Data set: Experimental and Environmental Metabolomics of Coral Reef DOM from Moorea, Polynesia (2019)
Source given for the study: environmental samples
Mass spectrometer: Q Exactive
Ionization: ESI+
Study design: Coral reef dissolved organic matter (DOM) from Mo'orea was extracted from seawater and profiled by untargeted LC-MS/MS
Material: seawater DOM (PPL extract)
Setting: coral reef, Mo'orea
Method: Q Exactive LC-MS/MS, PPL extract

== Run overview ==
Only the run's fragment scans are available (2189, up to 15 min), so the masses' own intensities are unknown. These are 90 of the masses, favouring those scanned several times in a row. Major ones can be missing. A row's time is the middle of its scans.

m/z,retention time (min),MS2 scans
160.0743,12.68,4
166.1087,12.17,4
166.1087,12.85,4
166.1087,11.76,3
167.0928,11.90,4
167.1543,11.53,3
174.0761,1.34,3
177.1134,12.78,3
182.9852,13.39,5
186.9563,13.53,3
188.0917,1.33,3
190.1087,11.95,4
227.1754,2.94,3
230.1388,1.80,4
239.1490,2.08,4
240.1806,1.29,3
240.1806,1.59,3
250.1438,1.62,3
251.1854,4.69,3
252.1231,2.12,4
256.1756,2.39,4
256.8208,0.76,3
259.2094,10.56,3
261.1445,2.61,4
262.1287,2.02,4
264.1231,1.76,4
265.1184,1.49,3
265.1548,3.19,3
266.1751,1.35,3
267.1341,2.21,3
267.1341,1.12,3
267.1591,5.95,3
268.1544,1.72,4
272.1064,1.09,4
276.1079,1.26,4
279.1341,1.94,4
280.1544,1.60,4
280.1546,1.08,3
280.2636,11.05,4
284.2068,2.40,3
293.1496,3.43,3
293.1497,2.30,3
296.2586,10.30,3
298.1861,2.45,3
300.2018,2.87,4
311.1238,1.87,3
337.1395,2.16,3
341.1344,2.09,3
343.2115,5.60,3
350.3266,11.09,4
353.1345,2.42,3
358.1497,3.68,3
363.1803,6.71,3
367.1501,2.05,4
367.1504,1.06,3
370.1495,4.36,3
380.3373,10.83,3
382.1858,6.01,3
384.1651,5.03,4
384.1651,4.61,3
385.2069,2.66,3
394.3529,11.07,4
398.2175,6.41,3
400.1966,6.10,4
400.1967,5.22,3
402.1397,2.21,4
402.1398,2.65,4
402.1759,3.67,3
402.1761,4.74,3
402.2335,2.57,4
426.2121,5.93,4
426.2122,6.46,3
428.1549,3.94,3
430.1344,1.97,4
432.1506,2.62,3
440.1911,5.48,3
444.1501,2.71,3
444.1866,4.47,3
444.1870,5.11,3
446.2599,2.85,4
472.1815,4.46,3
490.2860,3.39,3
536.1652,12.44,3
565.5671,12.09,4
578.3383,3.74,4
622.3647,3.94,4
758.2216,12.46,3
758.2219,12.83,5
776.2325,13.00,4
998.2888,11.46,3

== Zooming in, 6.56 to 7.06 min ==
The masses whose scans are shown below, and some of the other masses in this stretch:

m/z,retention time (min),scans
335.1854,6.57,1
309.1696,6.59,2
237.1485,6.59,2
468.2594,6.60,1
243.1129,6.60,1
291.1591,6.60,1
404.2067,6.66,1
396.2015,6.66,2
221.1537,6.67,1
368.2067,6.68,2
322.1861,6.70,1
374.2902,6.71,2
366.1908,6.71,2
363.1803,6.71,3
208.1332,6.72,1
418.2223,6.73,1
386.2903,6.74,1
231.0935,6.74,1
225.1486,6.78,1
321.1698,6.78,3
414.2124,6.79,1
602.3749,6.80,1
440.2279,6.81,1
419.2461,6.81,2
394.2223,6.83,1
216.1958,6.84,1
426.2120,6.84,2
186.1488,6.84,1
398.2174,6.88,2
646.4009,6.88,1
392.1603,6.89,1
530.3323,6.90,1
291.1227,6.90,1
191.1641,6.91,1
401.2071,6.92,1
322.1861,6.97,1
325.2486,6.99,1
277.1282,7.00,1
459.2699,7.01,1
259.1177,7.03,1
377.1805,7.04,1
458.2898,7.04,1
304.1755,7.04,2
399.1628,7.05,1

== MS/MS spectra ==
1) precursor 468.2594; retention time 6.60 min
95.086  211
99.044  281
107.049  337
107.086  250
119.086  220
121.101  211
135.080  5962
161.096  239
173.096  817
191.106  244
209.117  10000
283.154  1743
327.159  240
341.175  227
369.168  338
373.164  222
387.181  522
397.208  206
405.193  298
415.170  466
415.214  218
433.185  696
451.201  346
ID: Likely CC(C)(c1ccc(OCC(O)CO)cc1)c1ccc(OCC(O)COCC(O)CO)cc1 (C24H34O8, [M+NH4]+). Estimated probability 0.72. Class: Benzene and substituted derivatives.
Peaks:
- m/z 387.181 C22H27O6+
- m/z 283.154 C15H23O5+ from *C(C)(C)c1ccc(OCC(O)COCC(O)CO)cc1
- m/z 209.117 C12H17O3+ from *C(C)(C)c1ccc(OCC(O)CO)cc1
- m/z 173.096 C12H13O+
- m/z 135.080 C9H11O+
Chance of each structure for C24H34O8 [M+NH4]+:
- CC(C)(c1ccc(OCC(O)CO)cc1)c1ccc(OCC(O)COCC(O)CO)cc1, p=72%
- not listed, p=28%

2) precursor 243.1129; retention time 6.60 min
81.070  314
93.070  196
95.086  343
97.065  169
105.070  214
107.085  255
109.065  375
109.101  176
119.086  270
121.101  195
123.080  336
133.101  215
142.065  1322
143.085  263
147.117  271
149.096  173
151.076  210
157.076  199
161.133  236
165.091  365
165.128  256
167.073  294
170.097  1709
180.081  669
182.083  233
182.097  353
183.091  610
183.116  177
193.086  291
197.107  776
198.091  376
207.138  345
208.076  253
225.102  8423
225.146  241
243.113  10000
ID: Likely formula C14H14N2O2 ([M+H]+, ion C14H15N2O2+). Estimated probability 0.83.
Peaks:
- m/z 243.113 C14H15N2O2+ precursor
- m/z 225.102 C14H13N2O+ (loss of H2O)
- m/z 198.091 C13H12NO+ (loss of CH3NO)
- m/z 197.107 C13H13N2+ (loss of CH2O2)
- m/z 183.091 C12H11N2+ (loss of C2H4O2)
- m/z 182.097 C13H12N+ (loss of CH3NO2)
- m/z 180.081 C13H10N+ (loss of CH5NO2)
- m/z 170.097 C12H12N+ (loss of C2H3NO2)
- m/z 165.091 C10H13O2+ (loss of C4H2N2)
- m/z 142.065 C10H8N+ (loss of C4H7NO2)
- m/z 109.065 C7H9O+ (loss of C7H6N2O)
- m/z 95.086 C7H11+ (loss of C7H4N2O2)

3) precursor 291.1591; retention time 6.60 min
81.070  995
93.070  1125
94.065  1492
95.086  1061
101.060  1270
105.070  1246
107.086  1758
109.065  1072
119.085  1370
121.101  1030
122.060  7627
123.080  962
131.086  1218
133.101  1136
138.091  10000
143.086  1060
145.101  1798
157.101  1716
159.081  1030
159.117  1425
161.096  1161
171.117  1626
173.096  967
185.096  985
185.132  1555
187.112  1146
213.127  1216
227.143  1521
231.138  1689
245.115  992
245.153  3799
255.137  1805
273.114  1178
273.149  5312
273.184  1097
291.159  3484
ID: The ion is C17H23O4+. Possibly formed in the source. Estimated probability 1.00.
Peaks:
- m/z 291.159 C17H23O4+ precursor
- m/z 273.149 C17H21O3+ (loss of H2O)
- m/z 255.137 C17H19O2+ (loss of 2 H2O)
- m/z 245.153 C16H21O2+ (loss of CH2O2)
- m/z 231.138 C15H19O2+ (loss of C2H4O2)
- m/z 227.143 C16H19O+ (loss of CH2O2 + H2O)
- m/z 213.127 C15H17O+ (loss of C2H6O3)
- m/z 187.112 C13H15O+ (loss of C4H8O3)
- m/z 185.132 C14H17+ (loss of C3H6O4)
- m/z 185.096 C13H13O+ (loss of C4H10O3)
- m/z 173.096 C12H13O+ (loss of C5H10O3)
- m/z 171.117 C13H15+ (loss of C4H8O4)
- m/z 161.096 C11H13O+ (loss of C6H10O3)
- m/z 159.117 C12H15+ (loss of C5H8O4)
- m/z 159.081 C11H11O+ (loss of C6H12O3)
- m/z 157.101 C12H13+ (loss of C5H10O4)
- m/z 145.101 C11H13+ (loss of C6H10O4)
- m/z 143.086 C11H11+ (loss of C6H12O4)
- m/z 133.101 C10H13+ (loss of C7H10O4)
- m/z 131.086 C10H11+ (loss of C7H12O4)
- m/z 123.080 C8H11O+ (loss of C9H12O3)
- m/z 121.101 C9H13+ (loss of C8H10O4)
- m/z 119.085 C9H11+ (loss of C8H12O4)
- m/z 109.065 C7H9O+ (loss of C10H14O3)
- m/z 107.086 C8H11+ (loss of C9H12O4)
- m/z 105.070 C8H9+ (loss of C9H14O4)
- m/z 101.060 C5H9O2+ (loss of C12H14O2)
- m/z 95.086 C7H11+ (loss of C10H12O4)
- m/z 93.070 C7H9+ (loss of C10H14O4)
- m/z 81.070 C6H9+

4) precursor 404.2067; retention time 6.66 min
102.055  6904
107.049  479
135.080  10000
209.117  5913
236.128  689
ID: Likely formula C22H29NO6 ([M+H]+, ion C22H30NO6+). Estimated probability 0.95. Class: Benzene and substituted derivatives.
Peaks:
- m/z 236.128 C13H18NO3+ (loss of C9H12O3)
- m/z 209.117 C12H17O3+ (loss of C10H13NO3)
- m/z 135.080 C9H11O+
- m/z 107.049 C7H7O+
- m/z 102.055 C4H8NO2+

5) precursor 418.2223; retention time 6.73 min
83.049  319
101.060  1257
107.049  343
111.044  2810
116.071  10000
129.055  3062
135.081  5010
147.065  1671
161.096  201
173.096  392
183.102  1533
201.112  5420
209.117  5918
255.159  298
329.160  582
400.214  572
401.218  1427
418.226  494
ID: The ion is C23H32NO6+. Estimated probability 0.99. Class: Benzene and substituted derivatives.
Peaks:
- m/z 418.226 C23H32NO6+ precursor
- m/z 209.117 C12H17O3+
- m/z 201.112 C10H17O4+
- m/z 183.102 C10H15O3+
- m/z 147.065 C6H11O4+
- m/z 135.081 C9H11O+
- m/z 129.055 C6H9O3+
- m/z 116.071 C5H10NO2+
- m/z 111.044 C6H7O2+
- m/z 101.060 C5H9O2+

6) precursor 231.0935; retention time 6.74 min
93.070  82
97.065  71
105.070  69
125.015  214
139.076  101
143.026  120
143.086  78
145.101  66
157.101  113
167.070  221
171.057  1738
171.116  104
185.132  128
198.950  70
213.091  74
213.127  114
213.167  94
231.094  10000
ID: Best ion formula, uncertain: C14H16OP+.

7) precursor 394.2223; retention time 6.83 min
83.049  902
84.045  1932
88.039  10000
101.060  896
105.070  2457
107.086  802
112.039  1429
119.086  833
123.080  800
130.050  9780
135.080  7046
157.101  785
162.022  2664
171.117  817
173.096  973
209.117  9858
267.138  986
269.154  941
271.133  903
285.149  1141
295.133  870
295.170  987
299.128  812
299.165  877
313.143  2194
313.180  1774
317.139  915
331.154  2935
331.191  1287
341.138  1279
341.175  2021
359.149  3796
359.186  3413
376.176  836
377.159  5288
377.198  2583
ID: Best ion formula, uncertain: C21H32NO6+. Estimated probability 0.84.
Peaks:
- m/z 359.186 C21H27O5+ (loss of H2O + NH3)
- m/z 341.175 C21H25O4+ (loss of 2 H2O + NH3)
- m/z 331.191 C20H27O4+ (loss of CH5NO2)
- m/z 331.154 C19H23O5+
- m/z 317.139 C18H21O5+
- m/z 313.180 C20H25O3+
- m/z 313.143 C19H21O4+
- m/z 299.165 C19H23O3+
- m/z 299.128 C18H19O4+
- m/z 295.170 C20H23O2+
- m/z 295.133 C19H19O3+
- m/z 285.149 C18H21O3+
- m/z 269.154 C18H21O2+
- m/z 267.138 C18H19O2+
- m/z 209.117 C12H17O3+ (loss of C9H15NO3)
- m/z 173.096 C12H13O+
- m/z 171.117 C13H15+
- m/z 157.101 C12H13+
- m/z 135.080 C9H11O+
- m/z 123.080 C8H11O+
- m/z 119.086 C9H11+
- m/z 107.086 C8H11+
- m/z 105.070 C8H9+
- m/z 101.060 C5H9O2+
- m/z 83.049 C5H7O+

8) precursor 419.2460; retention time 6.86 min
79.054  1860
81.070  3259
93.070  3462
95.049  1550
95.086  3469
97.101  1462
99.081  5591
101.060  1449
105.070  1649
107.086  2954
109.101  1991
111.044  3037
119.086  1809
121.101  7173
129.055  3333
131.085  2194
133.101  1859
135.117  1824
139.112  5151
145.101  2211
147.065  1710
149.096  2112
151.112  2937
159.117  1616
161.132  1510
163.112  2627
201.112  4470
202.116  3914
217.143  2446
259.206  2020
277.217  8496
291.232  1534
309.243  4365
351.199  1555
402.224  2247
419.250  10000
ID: Formula candidates: C23H36N2O3P+ 0.30. Low-mass fragments fit 163.112 C11H15O+, 161.132 C12H17+, 159.117 C12H15+, 151.112 C10H15O+, 149.096 C10H13O+, 147.065 C6H11O4+, 145.101 C11H13+, 139.112 C9H15O+, 135.117 C10H15+, 133.101 C10H13+, 131.085 C10H11+, 129.055 C6H9O3+, 121.101 C9H13+, 119.086 C9H11+, 111.044 C6H7O2+, 109.101 C8H13+, 107.086 C8H11+, 105.070 C8H9+, 101.060 C5H9O2+, 99.081 C6H11O+, 97.101 C7H13+, 95.086 C7H11+, 95.049 C6H7O+, 93.070 C7H9+, 81.070 C6H9+, 79.054 C6H7+.

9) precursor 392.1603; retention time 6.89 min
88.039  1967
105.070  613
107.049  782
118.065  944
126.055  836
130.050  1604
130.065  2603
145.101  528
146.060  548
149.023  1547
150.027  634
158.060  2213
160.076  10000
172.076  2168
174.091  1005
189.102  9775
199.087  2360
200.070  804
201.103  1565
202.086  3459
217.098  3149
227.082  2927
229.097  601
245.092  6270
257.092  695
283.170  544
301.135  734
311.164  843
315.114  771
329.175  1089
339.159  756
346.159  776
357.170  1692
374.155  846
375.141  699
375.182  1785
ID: Likely formula C22H21N3O4 ([M+H]+, ion C22H22N3O4+). Estimated probability 0.98.
Peaks:
- m/z 257.092 C14H13N2O3+ (loss of C8H9NO)
- m/z 245.092 C13H13N2O3+ (loss of C9H9NO)
- m/z 229.097 C13H13N2O2+ (loss of C9H9NO2)
- m/z 227.082 C13H11N2O2+ (loss of C9H11NO2)
- m/z 217.098 C12H13N2O2+ (loss of C10H9NO2)
- m/z 202.086 C12H12NO2+ (loss of C10H10N2O2)
- m/z 201.103 C12H13N2O+ (loss of C10H9NO3)
- m/z 200.070 C12H10NO2+ (loss of C10H12N2O2)
- m/z 199.087 C12H11N2O+ (loss of C10H11NO3)
- m/z 189.102 C11H13N2O+
- m/z 174.091 C11H12NO+
- m/z 172.076 C11H10NO+
- m/z 160.076 C10H10NO+
- m/z 158.060 C10H8NO+
- m/z 149.023 C8H5O3+
- m/z 146.060 C9H8NO+
- m/z 145.101 C11H13+
- m/z 130.065 C9H8N+
- m/z 130.050 C5H8NO3+
- m/z 126.055 C6H8NO2+
- m/z 118.065 C8H8N+
- m/z 107.049 C7H7O+
- m/z 105.070 C8H9+
- m/z 88.039 C3H6NO2+
Chance of each structure for C22H21N3O4 [M+H]+:
- N#CCCOc1ccc(C2OC(c3c[nH]c4ccccc34)C(=O)NC2CO)cc1, p=22%
- not listed, p=78%

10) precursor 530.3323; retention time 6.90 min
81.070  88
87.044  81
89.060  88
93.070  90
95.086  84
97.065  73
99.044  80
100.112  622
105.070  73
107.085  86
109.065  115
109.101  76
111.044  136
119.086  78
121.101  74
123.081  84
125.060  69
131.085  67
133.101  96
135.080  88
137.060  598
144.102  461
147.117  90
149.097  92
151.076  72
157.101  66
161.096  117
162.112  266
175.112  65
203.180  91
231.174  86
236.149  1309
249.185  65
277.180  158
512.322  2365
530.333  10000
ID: Best ion formula, uncertain: C27H48NO9+. Estimated probability 0.69.
Peaks:
- m/z 530.333 C27H48NO9+ precursor
- m/z 512.322 C27H46NO8+ (loss of H2O)
- m/z 277.180 C17H25O3+
- m/z 236.149 C10H22NO5+
- m/z 162.112 C7H16NO3+
- m/z 161.096 C11H13O+
- m/z 144.102 C7H14NO2+
- m/z 137.060 C8H9O2+
- m/z 133.101 C10H13+
- m/z 111.044 C6H7O2+
- m/z 109.065 C7H9O+
- m/z 100.112 C6H14N+

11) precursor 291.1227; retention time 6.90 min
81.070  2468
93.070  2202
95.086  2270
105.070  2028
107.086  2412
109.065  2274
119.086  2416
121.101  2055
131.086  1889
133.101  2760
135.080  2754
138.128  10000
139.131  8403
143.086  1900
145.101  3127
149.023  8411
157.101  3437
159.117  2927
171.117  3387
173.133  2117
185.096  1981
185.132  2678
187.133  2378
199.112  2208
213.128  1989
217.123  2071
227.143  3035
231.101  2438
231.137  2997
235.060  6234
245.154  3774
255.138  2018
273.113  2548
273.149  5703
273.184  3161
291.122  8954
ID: The ion is C16H19O5+. Estimated probability 0.99.
Peaks:
- m/z 291.122 C16H19O5+ precursor
- m/z 273.113 C16H17O4+ (loss of H2O)
- m/z 235.060 C12H11O5+ (loss of C4H8)
- m/z 231.101 C14H15O3+ (loss of C2H4O2)
- m/z 217.123 C14H17O2+ (loss of C2H2O3)
- m/z 213.128 C15H17O+ (loss of CH2O4)
- m/z 199.112 C14H15O+ (loss of C2H4O4)
- m/z 185.132 C14H17+ (loss of C2H2O5)
- m/z 185.096 C13H13O+ (loss of C3H6O4)
- m/z 173.133 C13H17+ (loss of C3H2O5)
- m/z 171.117 C13H15+ (loss of C3H4O5)
- m/z 159.117 C12H15+ (loss of C4H4O5)
- m/z 157.101 C12H13+ (loss of C4H6O5)
- m/z 149.023 C8H5O3+ (loss of C8H14O2)
- m/z 145.101 C11H13+ (loss of C5H6O5)
- m/z 143.086 C11H11+ (loss of C5H8O5)
- m/z 135.080 C9H11O+ (loss of C7H8O4)
- m/z 133.101 C10H13+ (loss of C6H6O5)
- m/z 131.086 C10H11+ (loss of C6H8O5)
- m/z 121.101 C9H13+ (loss of C7H6O5)
- m/z 119.086 C9H11+ (loss of C7H8O5)
- m/z 109.065 C7H9O+ (loss of C9H10O4)
- m/z 107.086 C8H11+ (loss of C8H8O5)
- m/z 105.070 C8H9+ (loss of C8H10O5)
- m/z 95.086 C7H11+ (loss of C9H8O5)
- m/z 93.070 C7H9+ (loss of C9H10O5)
- m/z 81.070 C6H9+

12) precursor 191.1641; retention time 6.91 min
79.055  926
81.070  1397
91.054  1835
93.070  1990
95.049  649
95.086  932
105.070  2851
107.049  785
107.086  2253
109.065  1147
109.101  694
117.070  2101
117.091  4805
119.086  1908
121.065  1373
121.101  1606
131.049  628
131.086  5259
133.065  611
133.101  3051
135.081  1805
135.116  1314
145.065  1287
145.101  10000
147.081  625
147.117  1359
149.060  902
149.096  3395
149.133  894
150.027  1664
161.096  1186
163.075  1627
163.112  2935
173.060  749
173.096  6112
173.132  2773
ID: Likely formula C10H22O3 ([M+H]+, ion C10H23O3+). Much of the strong signal is not assigned to this ion.

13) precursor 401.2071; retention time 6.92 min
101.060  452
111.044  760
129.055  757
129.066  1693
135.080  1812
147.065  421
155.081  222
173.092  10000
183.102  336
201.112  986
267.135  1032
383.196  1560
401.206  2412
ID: Likely formula C22H28N2O5 ([M+H]+, ion C22H29N2O5+). Estimated probability 0.97. Class: Benzene and substituted derivatives.
Peaks:
- m/z 401.206 C22H29N2O5+ precursor
- m/z 383.196 C22H27N2O4+ (loss of H2O)
- m/z 267.135 C13H19N2O4+ (loss of C9H10O)
- m/z 201.112 C10H17O4+
- m/z 173.092 C7H13N2O3+
- m/z 147.065 C6H11O4+
- m/z 135.080 C9H11O+
- m/z 129.066 C5H9N2O2+
- m/z 129.055 C6H9O3+
- m/z 111.044 C6H7O2+
- m/z 101.060 C5H9O2+

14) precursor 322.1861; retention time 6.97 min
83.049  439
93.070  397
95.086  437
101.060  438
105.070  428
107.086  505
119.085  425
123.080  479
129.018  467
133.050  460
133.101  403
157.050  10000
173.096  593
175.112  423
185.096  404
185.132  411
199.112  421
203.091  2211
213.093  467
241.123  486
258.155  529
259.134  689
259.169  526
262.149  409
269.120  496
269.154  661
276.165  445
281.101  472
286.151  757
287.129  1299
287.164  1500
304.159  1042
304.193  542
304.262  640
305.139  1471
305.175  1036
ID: Best ion formula, uncertain: C14H28NO7+. Estimated probability 0.65.
Peaks:
- m/z 203.091 C9H15O5+ (loss of C5H13NO2)
- m/z 175.112 C12H15O+
- m/z 173.096 C12H13O+
- m/z 157.050 C7H9O4+
- m/z 133.101 C10H13+
- m/z 133.050 C5H9O4+ (loss of C9H19NO3)
- m/z 129.018 C5H5O4+
- m/z 123.080 C8H11O+
- m/z 119.085 C9H11+
- m/z 107.086 C8H11+
- m/z 105.070 C8H9+
- m/z 101.060 C5H9O2+
- m/z 95.086 C7H11+
- m/z 83.049 C5H7O+

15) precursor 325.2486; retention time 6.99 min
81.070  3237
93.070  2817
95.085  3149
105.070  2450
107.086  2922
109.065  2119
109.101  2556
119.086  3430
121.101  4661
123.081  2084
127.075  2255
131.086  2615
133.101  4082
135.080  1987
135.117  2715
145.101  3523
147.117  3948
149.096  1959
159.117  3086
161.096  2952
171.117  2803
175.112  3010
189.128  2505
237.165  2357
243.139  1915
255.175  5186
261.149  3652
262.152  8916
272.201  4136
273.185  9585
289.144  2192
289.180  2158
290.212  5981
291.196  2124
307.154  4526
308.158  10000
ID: Likely formula C18H32N2O3 ([M+H]+, ion C18H33N2O3+). This scan alone may not settle the call. Estimated probability 0.80.
Peaks:
- m/z 290.212 C18H28NO2+ (loss of H2O + NH3)
- m/z 272.201 C18H26NO+ (loss of 2 H2O + NH3)
- m/z 175.112 C12H15O+
- m/z 171.117 C13H15+
- m/z 161.096 C11H13O+
- m/z 159.117 C12H15+
- m/z 149.096 C10H13O+ (loss of C8H20N2O2)
- m/z 147.117 C11H15+ (loss of C7H18N2O3)
- m/z 145.101 C11H13+
- m/z 135.117 C10H15+ (loss of C8H18N2O3)
- m/z 135.080 C9H11O+ (loss of C9H22N2O2)
- m/z 133.101 C10H13+ (loss of C8H20N2O3)
- m/z 131.086 C10H11+
- m/z 127.075 C7H11O2+ (loss of C11H22N2O)
- m/z 123.081 C8H11O+
- m/z 121.101 C9H13+
- m/z 119.086 C9H11+
- m/z 109.101 C8H13+
- m/z 109.065 C7H9O+
- m/z 107.086 C8H11+
- m/z 105.070 C8H9+
- m/z 95.085 C7H11+
- m/z 93.070 C7H9+
- m/z 81.070 C6H9+

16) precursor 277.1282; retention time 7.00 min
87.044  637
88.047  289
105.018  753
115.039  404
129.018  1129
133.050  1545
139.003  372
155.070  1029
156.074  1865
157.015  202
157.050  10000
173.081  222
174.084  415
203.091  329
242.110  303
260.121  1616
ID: Tentatively Triethyl citrate, CCOC(=O)CC(O)(CC(=O)OCC)C(=O)OCC (C12H20O7, [M+H]+). This ion alone may not settle the call. Estimated probability 0.50.
Peaks:
- m/z 157.050 C7H9O4+ (loss of C5H12O3)
- m/z 155.070 C8H11O3+ (loss of C4H10O4)
- m/z 133.050 C5H9O4+ (loss of C7H12O3)
- m/z 129.018 C5H5O4+ (loss of C7H16O3)
- m/z 115.039 C5H7O3+ (loss of C7H14O4)
- m/z 105.018 C3H5O4+ (loss of C9H16O3)
- m/z 87.044 C4H7O2+ (loss of C8H14O5)

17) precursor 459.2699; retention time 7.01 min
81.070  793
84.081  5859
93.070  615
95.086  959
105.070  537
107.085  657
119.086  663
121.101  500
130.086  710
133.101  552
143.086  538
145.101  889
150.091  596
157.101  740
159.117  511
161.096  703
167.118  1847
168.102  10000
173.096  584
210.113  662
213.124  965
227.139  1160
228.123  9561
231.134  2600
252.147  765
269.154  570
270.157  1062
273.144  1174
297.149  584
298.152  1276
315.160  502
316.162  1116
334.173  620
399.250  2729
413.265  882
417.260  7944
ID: Likely formula C22H38N2O8 ([M+H]+, ion C22H39N2O8+). Estimated probability 0.85.
Peaks:
- m/z 417.260 C20H37N2O7+ (loss of C2H2O)
- m/z 413.265 C21H37N2O6+ (loss of CH2O2)
- m/z 399.250 C20H35N2O6+ (loss of C2H4O2)
- m/z 316.162 C14H24N2O6+•
- m/z 298.152 C14H22N2O5+•
- m/z 297.149 C19H21O3+
- m/z 273.144 C12H21N2O5+ (loss of C10H18O3)
- m/z 270.157 C13H22N2O4+•
- m/z 231.134 C10H19N2O4+
- m/z 228.123 C11H18NO4+
- m/z 227.139 C11H19N2O3+
- m/z 213.124 C10H17N2O3+
- m/z 210.113 C11H16NO3+
- m/z 173.096 C12H13O+
- m/z 168.102 C9H14NO2+
- m/z 167.118 C9H15N2O+
- m/z 161.096 C11H13O+
- m/z 159.117 C12H15+
- m/z 157.101 C12H13+
- m/z 150.091 C9H12NO+
- m/z 145.101 C11H13+
- m/z 143.086 C11H11+
- m/z 133.101 C10H13+
- m/z 130.086 C6H12NO2+
- m/z 121.101 C9H13+
- m/z 119.086 C9H11+
- m/z 107.085 C8H11+
- m/z 105.070 C8H9+
- m/z 95.086 C7H11+
- m/z 93.070 C7H9+
- m/z 84.081 C5H10N+
- m/z 81.070 C6H9+

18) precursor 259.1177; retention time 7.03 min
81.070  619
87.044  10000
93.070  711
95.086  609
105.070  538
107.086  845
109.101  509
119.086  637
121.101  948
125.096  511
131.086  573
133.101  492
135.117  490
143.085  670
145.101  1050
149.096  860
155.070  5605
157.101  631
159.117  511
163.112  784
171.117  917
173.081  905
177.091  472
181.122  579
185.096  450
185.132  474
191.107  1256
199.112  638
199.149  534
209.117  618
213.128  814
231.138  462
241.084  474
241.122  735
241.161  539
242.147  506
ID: Likely formula C12H18O6 ([M+H]+, ion C12H19O6+). This scan alone may not settle the call. Estimated probability 0.81.
Peaks:
- m/z 181.122 C11H17O2+ (loss of CH2O4)
- m/z 177.091 C11H13O2+
- m/z 173.081 C8H13O4+ (loss of C4H6O2)
- m/z 163.112 C11H15O+ (loss of CH4O5)
- m/z 155.070 C8H11O3+ (loss of C4H8O3)
- m/z 149.096 C10H13O+ (loss of C2H6O5)
- m/z 145.101 C11H13+
- m/z 143.085 C11H11+
- m/z 135.117 C10H15+ (loss of C2H4O6)
- m/z 133.101 C10H13+ (loss of C2H6O6)
- m/z 131.086 C10H11+
- m/z 125.096 C8H13O+ (loss of C4H6O5)
- m/z 121.101 C9H13+ (loss of C3H6O6)
- m/z 119.086 C9H11+ (loss of C3H8O6)
- m/z 109.101 C8H13+ (loss of C4H6O6)
- m/z 107.086 C8H11+ (loss of C4H8O6)
- m/z 105.070 C8H9+ (loss of C4H10O6)
- m/z 95.086 C7H11+ (loss of C5H8O6)
- m/z 93.070 C7H9+ (loss of C5H10O6)
- m/z 87.044 C4H7O2+ (loss of C8H12O4)
- m/z 81.070 C6H9+ (loss of C6H10O6)

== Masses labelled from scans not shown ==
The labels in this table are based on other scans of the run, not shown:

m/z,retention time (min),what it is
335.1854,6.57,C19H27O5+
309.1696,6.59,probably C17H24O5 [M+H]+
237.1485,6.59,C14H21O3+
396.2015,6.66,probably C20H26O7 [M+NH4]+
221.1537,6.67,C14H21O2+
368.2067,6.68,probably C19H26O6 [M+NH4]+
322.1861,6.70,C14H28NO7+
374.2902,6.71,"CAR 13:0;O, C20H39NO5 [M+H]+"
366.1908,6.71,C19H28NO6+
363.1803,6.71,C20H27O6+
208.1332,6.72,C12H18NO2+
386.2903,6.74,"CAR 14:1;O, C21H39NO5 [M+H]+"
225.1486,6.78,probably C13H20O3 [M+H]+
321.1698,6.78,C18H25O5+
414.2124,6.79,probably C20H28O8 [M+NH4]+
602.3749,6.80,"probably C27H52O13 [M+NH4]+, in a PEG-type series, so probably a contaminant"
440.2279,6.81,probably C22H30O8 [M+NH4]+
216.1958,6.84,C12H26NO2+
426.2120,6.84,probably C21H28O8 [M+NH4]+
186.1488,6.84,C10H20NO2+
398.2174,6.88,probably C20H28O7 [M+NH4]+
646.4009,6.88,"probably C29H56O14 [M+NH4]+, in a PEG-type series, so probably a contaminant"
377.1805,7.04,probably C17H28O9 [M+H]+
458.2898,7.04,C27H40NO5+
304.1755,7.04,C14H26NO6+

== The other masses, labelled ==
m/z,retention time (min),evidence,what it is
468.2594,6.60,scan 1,"likely CC(C)(c1ccc(OCC(O)CO)cc1)c1ccc(OCC(O)COCC(O)CO)cc1, C24H34O8 [M+NH4]+, usually a lab contaminant"
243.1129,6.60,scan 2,probably C14H14N2O2 [M+H]+
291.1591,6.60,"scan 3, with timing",probably [M+H-H2O]+ of the molecule that gives 309.1696 (C17H24O5)
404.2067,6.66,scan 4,probably C22H29NO6 [M+H]+
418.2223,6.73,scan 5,C23H32NO6+
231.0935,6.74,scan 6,tentatively C14H16OP+
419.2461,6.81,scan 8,unknown
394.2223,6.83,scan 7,tentatively C21H32NO6+
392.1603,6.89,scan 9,probably C22H21N3O4 [M+H]+
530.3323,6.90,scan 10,tentatively C27H48NO9+
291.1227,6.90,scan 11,C16H19O5+
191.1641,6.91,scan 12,probably C10H22O3 [M+H]+ (the spectrum may be mixed)
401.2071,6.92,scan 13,probably C22H28N2O5 [M+H]+
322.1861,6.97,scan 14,tentatively C14H28NO7+
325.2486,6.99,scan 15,probably C18H32N2O3 [M+H]+
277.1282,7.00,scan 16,"tentatively Triethyl citrate, C12H20O7 [M+H]+, usually a lab contaminant"
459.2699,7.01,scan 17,probably C22H38N2O8 [M+H]+
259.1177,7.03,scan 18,probably C12H18O6 [M+H]+
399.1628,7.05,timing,probably [M+Na]+ of the molecule that gives 377.1805 (C17H28O9)

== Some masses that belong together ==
- At 6.59 min, 2 masses probably come from one molecule, C17H24O5: 309.1696 [M+H]+ and 291.1591 [M+H-H2O]+.
- At 7.04 min, 2 masses probably come from one molecule, C17H28O9: 377.1805 [M+H]+ and 399.1628 [M+Na]+.